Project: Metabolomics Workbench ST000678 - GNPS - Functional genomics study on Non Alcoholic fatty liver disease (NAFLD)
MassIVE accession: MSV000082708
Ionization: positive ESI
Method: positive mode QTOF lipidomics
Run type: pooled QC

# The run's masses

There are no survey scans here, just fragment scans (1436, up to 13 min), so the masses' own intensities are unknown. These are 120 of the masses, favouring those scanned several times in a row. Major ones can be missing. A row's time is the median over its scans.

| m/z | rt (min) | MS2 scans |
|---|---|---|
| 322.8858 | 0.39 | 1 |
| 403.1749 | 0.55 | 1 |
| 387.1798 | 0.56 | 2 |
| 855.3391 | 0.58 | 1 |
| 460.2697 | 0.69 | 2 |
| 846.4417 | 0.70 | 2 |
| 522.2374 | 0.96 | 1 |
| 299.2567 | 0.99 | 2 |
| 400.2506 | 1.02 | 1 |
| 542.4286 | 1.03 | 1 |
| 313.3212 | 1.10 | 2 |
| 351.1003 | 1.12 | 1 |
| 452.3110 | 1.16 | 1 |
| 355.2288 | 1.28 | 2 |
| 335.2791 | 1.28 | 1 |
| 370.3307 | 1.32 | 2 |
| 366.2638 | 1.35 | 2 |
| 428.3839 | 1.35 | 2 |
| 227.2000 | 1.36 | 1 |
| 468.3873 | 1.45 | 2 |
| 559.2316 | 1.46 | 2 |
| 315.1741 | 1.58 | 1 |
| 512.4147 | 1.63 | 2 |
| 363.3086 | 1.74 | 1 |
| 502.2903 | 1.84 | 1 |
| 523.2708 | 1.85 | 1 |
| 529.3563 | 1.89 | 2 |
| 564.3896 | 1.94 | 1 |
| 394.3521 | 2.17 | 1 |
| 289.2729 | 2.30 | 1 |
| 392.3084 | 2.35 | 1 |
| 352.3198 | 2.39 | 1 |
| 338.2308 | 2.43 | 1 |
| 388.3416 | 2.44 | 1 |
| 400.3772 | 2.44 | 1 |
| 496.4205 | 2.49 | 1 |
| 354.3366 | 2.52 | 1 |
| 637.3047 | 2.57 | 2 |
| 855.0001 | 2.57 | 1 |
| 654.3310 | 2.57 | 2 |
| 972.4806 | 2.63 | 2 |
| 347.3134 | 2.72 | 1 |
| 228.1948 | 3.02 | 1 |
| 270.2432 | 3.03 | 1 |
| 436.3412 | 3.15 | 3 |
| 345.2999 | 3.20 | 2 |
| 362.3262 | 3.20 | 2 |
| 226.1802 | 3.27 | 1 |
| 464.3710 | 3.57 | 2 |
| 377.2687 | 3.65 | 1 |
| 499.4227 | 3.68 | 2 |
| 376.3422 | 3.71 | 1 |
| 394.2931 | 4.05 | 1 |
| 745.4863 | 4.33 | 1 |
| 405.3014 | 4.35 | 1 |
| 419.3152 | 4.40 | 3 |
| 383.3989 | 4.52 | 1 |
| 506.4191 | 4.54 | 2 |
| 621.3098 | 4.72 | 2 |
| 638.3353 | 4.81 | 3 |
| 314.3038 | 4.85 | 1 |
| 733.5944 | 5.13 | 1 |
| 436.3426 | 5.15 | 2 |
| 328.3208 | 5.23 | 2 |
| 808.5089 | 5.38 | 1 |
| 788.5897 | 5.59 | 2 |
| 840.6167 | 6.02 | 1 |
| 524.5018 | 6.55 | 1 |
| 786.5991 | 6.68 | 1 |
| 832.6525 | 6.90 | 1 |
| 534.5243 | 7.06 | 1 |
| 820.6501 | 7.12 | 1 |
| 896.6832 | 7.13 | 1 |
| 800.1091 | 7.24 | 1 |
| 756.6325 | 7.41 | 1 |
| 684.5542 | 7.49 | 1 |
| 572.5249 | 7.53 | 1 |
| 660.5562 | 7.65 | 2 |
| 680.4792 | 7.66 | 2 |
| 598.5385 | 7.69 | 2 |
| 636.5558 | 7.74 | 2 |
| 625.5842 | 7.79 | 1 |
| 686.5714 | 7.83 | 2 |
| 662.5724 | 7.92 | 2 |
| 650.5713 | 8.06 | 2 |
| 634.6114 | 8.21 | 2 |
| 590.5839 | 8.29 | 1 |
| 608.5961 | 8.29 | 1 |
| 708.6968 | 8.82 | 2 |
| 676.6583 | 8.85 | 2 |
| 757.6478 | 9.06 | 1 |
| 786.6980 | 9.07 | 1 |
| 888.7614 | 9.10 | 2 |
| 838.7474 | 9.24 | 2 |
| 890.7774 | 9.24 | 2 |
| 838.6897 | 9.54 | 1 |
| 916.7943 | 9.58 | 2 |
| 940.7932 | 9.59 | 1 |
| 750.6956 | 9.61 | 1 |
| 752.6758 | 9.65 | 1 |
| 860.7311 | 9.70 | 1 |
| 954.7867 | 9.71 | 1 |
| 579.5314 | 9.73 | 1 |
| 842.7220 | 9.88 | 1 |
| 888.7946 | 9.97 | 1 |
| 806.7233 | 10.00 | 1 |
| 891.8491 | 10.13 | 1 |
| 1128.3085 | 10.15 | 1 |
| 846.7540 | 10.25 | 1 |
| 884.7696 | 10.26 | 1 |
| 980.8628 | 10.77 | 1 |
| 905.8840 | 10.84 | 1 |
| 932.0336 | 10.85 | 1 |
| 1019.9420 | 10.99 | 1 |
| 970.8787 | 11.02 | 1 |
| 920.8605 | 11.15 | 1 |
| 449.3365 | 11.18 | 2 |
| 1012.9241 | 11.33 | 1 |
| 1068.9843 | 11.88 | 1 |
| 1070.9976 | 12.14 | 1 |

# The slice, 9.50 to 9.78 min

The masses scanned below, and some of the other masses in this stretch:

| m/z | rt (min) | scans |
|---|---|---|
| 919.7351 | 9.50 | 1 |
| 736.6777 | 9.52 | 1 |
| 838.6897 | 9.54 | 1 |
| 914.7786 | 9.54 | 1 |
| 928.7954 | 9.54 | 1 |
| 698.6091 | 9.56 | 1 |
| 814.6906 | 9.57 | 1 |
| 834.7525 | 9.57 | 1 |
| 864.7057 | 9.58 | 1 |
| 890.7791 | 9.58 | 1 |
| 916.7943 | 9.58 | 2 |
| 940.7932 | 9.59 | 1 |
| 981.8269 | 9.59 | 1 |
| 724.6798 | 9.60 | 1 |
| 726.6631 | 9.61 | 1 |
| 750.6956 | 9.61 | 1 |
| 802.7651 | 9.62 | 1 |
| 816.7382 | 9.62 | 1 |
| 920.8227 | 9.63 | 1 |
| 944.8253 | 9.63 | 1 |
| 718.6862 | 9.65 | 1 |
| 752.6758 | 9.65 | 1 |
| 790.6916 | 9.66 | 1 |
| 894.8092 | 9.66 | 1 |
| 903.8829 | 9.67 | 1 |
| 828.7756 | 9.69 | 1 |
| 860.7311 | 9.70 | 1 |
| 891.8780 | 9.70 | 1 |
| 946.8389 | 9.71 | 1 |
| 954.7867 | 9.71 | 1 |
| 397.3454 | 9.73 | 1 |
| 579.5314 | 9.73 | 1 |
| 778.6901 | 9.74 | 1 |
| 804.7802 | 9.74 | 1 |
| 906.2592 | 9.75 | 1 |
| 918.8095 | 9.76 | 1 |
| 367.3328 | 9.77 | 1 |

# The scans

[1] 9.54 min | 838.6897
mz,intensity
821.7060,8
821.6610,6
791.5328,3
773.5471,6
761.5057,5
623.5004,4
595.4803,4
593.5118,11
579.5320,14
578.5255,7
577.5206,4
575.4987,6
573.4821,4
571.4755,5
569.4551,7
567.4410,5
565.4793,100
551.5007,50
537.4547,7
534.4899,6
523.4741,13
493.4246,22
C53H92NO6+; most likely C53H88O6 as [M+NH4]+. No structure assigned. Estimated probability 0.98.
Assigned peaks: 493.4246 C31H57O4+; 534.4899 C34H64NO3+; 551.5007 C35H67O4+; 565.4793 C35H65O5+; 567.4410 C37H59O4+; 569.4551 C37H61O4+; 571.4755 C37H63O4+; 575.4987 C37H67O4+; 579.5320 C37H71O4+; 593.5118 C37H69O5+; 821.6610 C53H89O6+ loss of NH3

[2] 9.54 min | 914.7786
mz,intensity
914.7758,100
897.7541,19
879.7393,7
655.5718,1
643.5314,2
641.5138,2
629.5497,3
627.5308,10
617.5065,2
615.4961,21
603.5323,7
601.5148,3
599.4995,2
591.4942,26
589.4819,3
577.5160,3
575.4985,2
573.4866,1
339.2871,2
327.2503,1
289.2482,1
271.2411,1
Tentative composition C57H104NO7+.
Assigned peaks: 339.2871 C21H39O3+; 573.4866 C37H65O4+; 577.5160 C37H69O4+; 589.4819 C37H65O5+; 591.4942 C37H67O5+; 599.4995 C39H67O4+; 601.5148 C39H69O4+; 603.5323 C39H71O4+; 615.4961 C39H67O5+; 627.5308 C41H71O4+; 629.5497 C41H73O4+; 641.5138 C41H69O5+; 643.5314 C41H71O5+; 879.7393 C57H99O6+ loss of H2O + NH3; 897.7541 C57H101O7+ loss of NH3; 914.7758 C57H104NO7+ precursor

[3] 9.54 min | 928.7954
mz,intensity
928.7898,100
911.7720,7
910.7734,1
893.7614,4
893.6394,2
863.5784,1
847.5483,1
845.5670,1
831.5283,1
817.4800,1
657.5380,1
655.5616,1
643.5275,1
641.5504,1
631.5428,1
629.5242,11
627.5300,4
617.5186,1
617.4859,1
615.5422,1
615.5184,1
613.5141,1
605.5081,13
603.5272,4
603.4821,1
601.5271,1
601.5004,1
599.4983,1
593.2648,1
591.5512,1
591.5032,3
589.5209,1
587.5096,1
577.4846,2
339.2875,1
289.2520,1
Neutral losses: NH3 to 911.7720, H2O + NH3 to 893.7614.

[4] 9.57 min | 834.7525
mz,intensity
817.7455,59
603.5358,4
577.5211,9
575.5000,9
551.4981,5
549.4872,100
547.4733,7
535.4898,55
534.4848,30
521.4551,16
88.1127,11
Tentative composition C52H100NO6+. Estimated probability 0.89. Likely class: Glycerolipids. This scan alone may not settle the call.
Assigned peaks: 521.4551 C33H61O4+; 534.4848 C34H64NO3+; 547.4733 C35H63O4+; 549.4872 C35H65O4+; 575.5000 C37H67O4+; 577.5211 C37H69O4+; 603.5358 C39H71O4+; 817.7455 C52H99NO5+•

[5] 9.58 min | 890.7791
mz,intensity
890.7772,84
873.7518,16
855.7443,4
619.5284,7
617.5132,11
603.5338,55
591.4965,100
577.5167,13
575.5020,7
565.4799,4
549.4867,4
Tentative composition C55H104NO7+.
Assigned peaks: 575.5020 C37H67O4+; 577.5167 C37H69O4+; 591.4965 C37H67O5+; 603.5338 C39H71O4+; 617.5132 C39H69O5+; 619.5284 C39H71O5+; 873.7518 C55H101O7+ loss of NH3; 890.7772 C55H104NO7+ precursor

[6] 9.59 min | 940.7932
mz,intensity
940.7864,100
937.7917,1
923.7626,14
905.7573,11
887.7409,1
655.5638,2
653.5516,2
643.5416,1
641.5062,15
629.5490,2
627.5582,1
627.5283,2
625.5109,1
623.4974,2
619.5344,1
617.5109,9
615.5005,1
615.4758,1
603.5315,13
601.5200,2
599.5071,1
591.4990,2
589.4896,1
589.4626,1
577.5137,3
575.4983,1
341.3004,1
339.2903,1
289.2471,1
Neutral losses: NH3 to 923.7626, H2O + NH3 to 905.7573. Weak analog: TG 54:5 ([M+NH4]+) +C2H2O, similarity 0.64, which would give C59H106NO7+.

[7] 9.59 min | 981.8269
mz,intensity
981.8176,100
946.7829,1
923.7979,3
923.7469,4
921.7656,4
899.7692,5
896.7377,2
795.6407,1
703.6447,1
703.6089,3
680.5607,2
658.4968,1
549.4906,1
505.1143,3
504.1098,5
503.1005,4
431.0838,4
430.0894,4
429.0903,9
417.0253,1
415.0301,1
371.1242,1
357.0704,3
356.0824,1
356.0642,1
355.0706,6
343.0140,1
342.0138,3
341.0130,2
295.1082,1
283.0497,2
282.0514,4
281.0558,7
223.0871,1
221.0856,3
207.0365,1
Tentative composition C61H109N2O7+. Another ion of the same compound would help confirm this.

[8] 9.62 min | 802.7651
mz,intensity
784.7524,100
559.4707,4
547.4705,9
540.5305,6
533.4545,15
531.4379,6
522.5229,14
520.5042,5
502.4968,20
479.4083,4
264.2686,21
C52H100NO4+; most likely C52H99NO4 as [M+H]+. No structure assigned. Estimated probability 0.78.
Structure candidates for C52H99NO4 [M+H]+, most likely first: CCCCCCCCC=CCCCCCCCC(=O)OCC(NC(=O)CCCCCCCCCCCCCCC)C(O)C=CCCCCCCCCCCCCC, p=37%; CCCCCCCCC=CCCCCCCCC(=O)NC(COC(=O)CCCCCCCCCCCCCCC)C(O)C=CCCCCCCCCCCCCC, p=6%; other, p=57%
Assigned peaks: 264.2686 C18H34N+; 502.4968 C34H64NO+; 522.5229 C34H68NO2+; 533.4545 C34H61O4+; 547.4705 C35H63O4+; 784.7524 C52H98NO3+ loss of H2O

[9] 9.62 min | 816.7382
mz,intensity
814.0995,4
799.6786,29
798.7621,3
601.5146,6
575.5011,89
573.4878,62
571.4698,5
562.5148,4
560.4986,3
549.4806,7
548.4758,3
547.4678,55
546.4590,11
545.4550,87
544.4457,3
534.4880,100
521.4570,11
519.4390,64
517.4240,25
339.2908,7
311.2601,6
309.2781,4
Tentative composition C52H98NO5+. Estimated probability 0.56.
Assigned peaks: 309.2781 C20H37O2+; 339.2908 C21H39O3+; 517.4240 C33H57O4+; 519.4390 C33H59O4+; 521.4570 C33H61O4+; 534.4880 C34H64NO3+; 545.4550 C35H61O4+; 547.4678 C35H63O4+; 573.4878 C37H65O4+; 575.5011 C37H67O4+; 601.5146 C39H69O4+

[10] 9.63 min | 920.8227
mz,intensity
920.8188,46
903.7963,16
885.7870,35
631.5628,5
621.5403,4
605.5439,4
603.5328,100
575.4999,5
Tentative composition C57H110NO7+.
Assigned peaks: 575.4999 C37H67O4+; 603.5328 C39H71O4+; 621.5403 C39H73O5+; 631.5628 C41H75O4+; 885.7870 C57H105O6+ loss of H2O + NH3; 903.7963 C57H107O7+ loss of NH3; 920.8188 C57H110NO7+ precursor

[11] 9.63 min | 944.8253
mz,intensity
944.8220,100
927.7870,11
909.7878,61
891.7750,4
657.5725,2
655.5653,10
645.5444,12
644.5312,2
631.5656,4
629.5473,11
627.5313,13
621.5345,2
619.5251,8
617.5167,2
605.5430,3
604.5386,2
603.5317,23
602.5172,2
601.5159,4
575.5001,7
C59H110NO7+; most likely C59H106O7 as [M+NH4]+. No structure assigned. Estimated probability 0.91. Likely class: Glycerolipids.
Assigned peaks: 575.5001 C37H67O4+; 601.5159 C39H69O4+; 603.5317 C39H71O4+; 619.5251 C39H71O5+; 627.5313 C41H71O4+; 629.5473 C41H73O4+; 631.5656 C41H75O4+; 645.5444 C41H73O5+; 655.5653 C43H75O4+; 891.7750 C59H103O5+ loss of 2 H2O + NH3; 909.7878 C59H105O6+ loss of H2O + NH3; 944.8220 C59H110NO7+ precursor

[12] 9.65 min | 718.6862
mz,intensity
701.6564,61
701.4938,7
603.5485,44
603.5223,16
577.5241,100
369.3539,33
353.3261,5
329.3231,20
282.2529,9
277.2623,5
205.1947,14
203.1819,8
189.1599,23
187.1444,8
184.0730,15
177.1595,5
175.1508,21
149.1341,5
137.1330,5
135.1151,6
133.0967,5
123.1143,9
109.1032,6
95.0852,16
Neutral losses: NH3 to 701.6564. Fragments with one fitting formula: 95.0852 C7H11+.

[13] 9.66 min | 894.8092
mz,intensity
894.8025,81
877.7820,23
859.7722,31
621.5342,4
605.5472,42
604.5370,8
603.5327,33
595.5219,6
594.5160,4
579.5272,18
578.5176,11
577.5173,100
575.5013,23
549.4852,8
Tentative: TG 52:1;O (C55H104O7, [M+NH4]+).
Assigned peaks: 577.5173 C37H69O4+; 578.5176 C36H68NO4+; 605.5472 C39H73O4+; 859.7722 C55H103O6+ loss of H2O + NH3; 894.8025 C55H108NO7+ precursor

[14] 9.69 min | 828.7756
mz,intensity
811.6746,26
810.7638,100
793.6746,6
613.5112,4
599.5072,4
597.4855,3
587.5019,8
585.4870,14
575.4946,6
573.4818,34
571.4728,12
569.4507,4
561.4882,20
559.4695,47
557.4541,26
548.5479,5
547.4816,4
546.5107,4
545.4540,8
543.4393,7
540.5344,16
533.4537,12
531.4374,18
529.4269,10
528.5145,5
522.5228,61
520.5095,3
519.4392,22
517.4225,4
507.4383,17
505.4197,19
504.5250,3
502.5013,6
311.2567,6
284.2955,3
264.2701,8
C54H102NO4+; most likely C54H101NO4 as [M+H]+. No structure assigned. Estimated probability 0.74.
Structure candidates for C54H101NO4 [M+H]+, most likely first: CCCCCCCCC=CCCCCCCCC(=O)NC(COC(=O)CCCCCCCC=CCCCCCCCC)C(O)C=CCCCCCCCCCCCCC, p=10%; other, p=90%
Assigned peaks: 264.2701 C18H34N+; 311.2567 C19H35O3+; 507.4383 C32H59O4+; 517.4225 C33H57O4+; 519.4392 C33H59O4+; 522.5228 C34H68NO2+; 528.5145 C36H66NO+; 531.4374 C34H59O4+; 533.4537 C34H61O4+; 540.5344 C34H70NO3+; 545.4540 C35H61O4+; 559.4695 C36H63O4+; 561.4882 C36H65O4+; 587.5019 C38H67O4+; 810.7638 C54H100NO3+ loss of H2O

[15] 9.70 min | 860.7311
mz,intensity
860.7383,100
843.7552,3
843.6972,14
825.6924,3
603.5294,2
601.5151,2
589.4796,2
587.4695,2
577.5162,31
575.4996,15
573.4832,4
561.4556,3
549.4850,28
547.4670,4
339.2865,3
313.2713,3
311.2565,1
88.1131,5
Tentative composition C53H98NO7+.
Assigned peaks: 313.2713 C19H37O3+; 339.2865 C21H39O3+; 549.4850 C35H65O4+; 573.4832 C37H65O4+; 575.4996 C37H67O4+; 577.5162 C37H69O4+; 587.4695 C37H63O5+; 589.4796 C37H65O5+; 601.5151 C39H69O4+; 825.6924 C53H93O6+ loss of H2O + NH3; 860.7383 C53H98NO7+ precursor

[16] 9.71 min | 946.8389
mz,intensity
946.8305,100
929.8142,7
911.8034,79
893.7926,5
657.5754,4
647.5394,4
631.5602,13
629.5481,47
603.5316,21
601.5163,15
Neutral losses: H2O + NH3 to 911.8034. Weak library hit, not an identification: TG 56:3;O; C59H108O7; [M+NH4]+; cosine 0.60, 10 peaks.

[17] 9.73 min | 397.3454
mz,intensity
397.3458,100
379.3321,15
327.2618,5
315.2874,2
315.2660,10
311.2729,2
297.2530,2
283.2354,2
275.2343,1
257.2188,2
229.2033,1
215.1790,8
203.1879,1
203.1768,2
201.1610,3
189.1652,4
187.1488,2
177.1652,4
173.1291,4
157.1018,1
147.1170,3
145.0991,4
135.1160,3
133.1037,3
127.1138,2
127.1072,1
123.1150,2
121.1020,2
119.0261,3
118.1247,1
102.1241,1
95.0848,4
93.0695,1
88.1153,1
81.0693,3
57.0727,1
Ion formula C28H45O+; adduct and structure open.

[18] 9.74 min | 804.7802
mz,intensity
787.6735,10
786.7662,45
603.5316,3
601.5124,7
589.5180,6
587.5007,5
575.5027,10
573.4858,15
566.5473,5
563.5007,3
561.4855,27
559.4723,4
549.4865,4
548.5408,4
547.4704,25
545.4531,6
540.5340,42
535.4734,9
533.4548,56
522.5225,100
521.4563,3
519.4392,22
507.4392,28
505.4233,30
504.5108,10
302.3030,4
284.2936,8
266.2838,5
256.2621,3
Tentative composition C52H102NO4+. Estimated probability 0.53.
Structure candidates for C52H101NO4 [M+H]+, most likely first: CCCCCCCCC=CCCCCCCCC(=O)OCC(NC(=O)CCCCCCCCCCCCCCC)C(O)CCCCCCCCCCCCCCC (in silico), p=14%; other, p=86%
Assigned peaks: 266.2838 C18H36N+; 284.2936 C18H38NO+; 504.5108 C34H66NO+; 507.4392 C32H59O4+; 522.5225 C34H68NO2+; 535.4734 C34H63O4+; 540.5340 C34H70NO3+; 566.5473 C36H72NO3+; 786.7662 C52H100NO3+ loss of H2O

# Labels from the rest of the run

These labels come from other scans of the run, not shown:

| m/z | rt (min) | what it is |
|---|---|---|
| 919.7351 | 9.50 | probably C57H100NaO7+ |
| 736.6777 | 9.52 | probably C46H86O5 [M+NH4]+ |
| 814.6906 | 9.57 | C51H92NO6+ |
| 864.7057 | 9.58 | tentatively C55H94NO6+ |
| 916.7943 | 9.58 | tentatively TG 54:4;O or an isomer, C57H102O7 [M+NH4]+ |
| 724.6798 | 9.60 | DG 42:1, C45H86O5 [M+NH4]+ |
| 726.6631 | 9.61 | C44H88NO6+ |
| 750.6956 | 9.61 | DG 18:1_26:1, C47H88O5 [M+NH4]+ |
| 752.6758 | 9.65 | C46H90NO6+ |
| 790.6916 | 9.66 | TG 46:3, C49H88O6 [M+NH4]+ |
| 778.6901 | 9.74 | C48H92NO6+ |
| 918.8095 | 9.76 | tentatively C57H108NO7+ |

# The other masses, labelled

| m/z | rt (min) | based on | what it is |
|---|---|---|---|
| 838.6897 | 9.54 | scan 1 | probably C53H88O6 [M+NH4]+ |
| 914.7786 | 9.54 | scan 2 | tentatively C57H104NO7+ |
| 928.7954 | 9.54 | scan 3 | unknown |
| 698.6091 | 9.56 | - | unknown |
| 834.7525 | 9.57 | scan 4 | tentatively C52H100NO6+ |
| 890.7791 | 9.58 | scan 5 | tentatively C55H104NO7+ |
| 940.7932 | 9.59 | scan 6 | unknown |
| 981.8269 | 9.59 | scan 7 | tentatively C61H109N2O7+ |
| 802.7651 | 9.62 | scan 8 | probably C52H99NO4 [M+H]+ |
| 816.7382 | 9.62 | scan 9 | tentatively C52H98NO5+ |
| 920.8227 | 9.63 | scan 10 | tentatively C57H110NO7+ |
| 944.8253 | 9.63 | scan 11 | probably C59H106O7 [M+NH4]+ |
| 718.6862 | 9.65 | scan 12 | unknown |
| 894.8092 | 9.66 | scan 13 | tentatively TG 52:1;O or an isomer, C55H104O7 [M+NH4]+ |
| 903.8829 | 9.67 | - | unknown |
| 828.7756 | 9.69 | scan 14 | probably C54H101NO4 [M+H]+ |
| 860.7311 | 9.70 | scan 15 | tentatively C53H98NO7+ |
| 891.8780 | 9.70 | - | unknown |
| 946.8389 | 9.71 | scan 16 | unknown |
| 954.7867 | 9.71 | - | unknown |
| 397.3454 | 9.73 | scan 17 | probably C28H45O+ |
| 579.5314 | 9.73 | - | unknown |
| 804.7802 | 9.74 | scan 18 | tentatively C52H102NO4+ |
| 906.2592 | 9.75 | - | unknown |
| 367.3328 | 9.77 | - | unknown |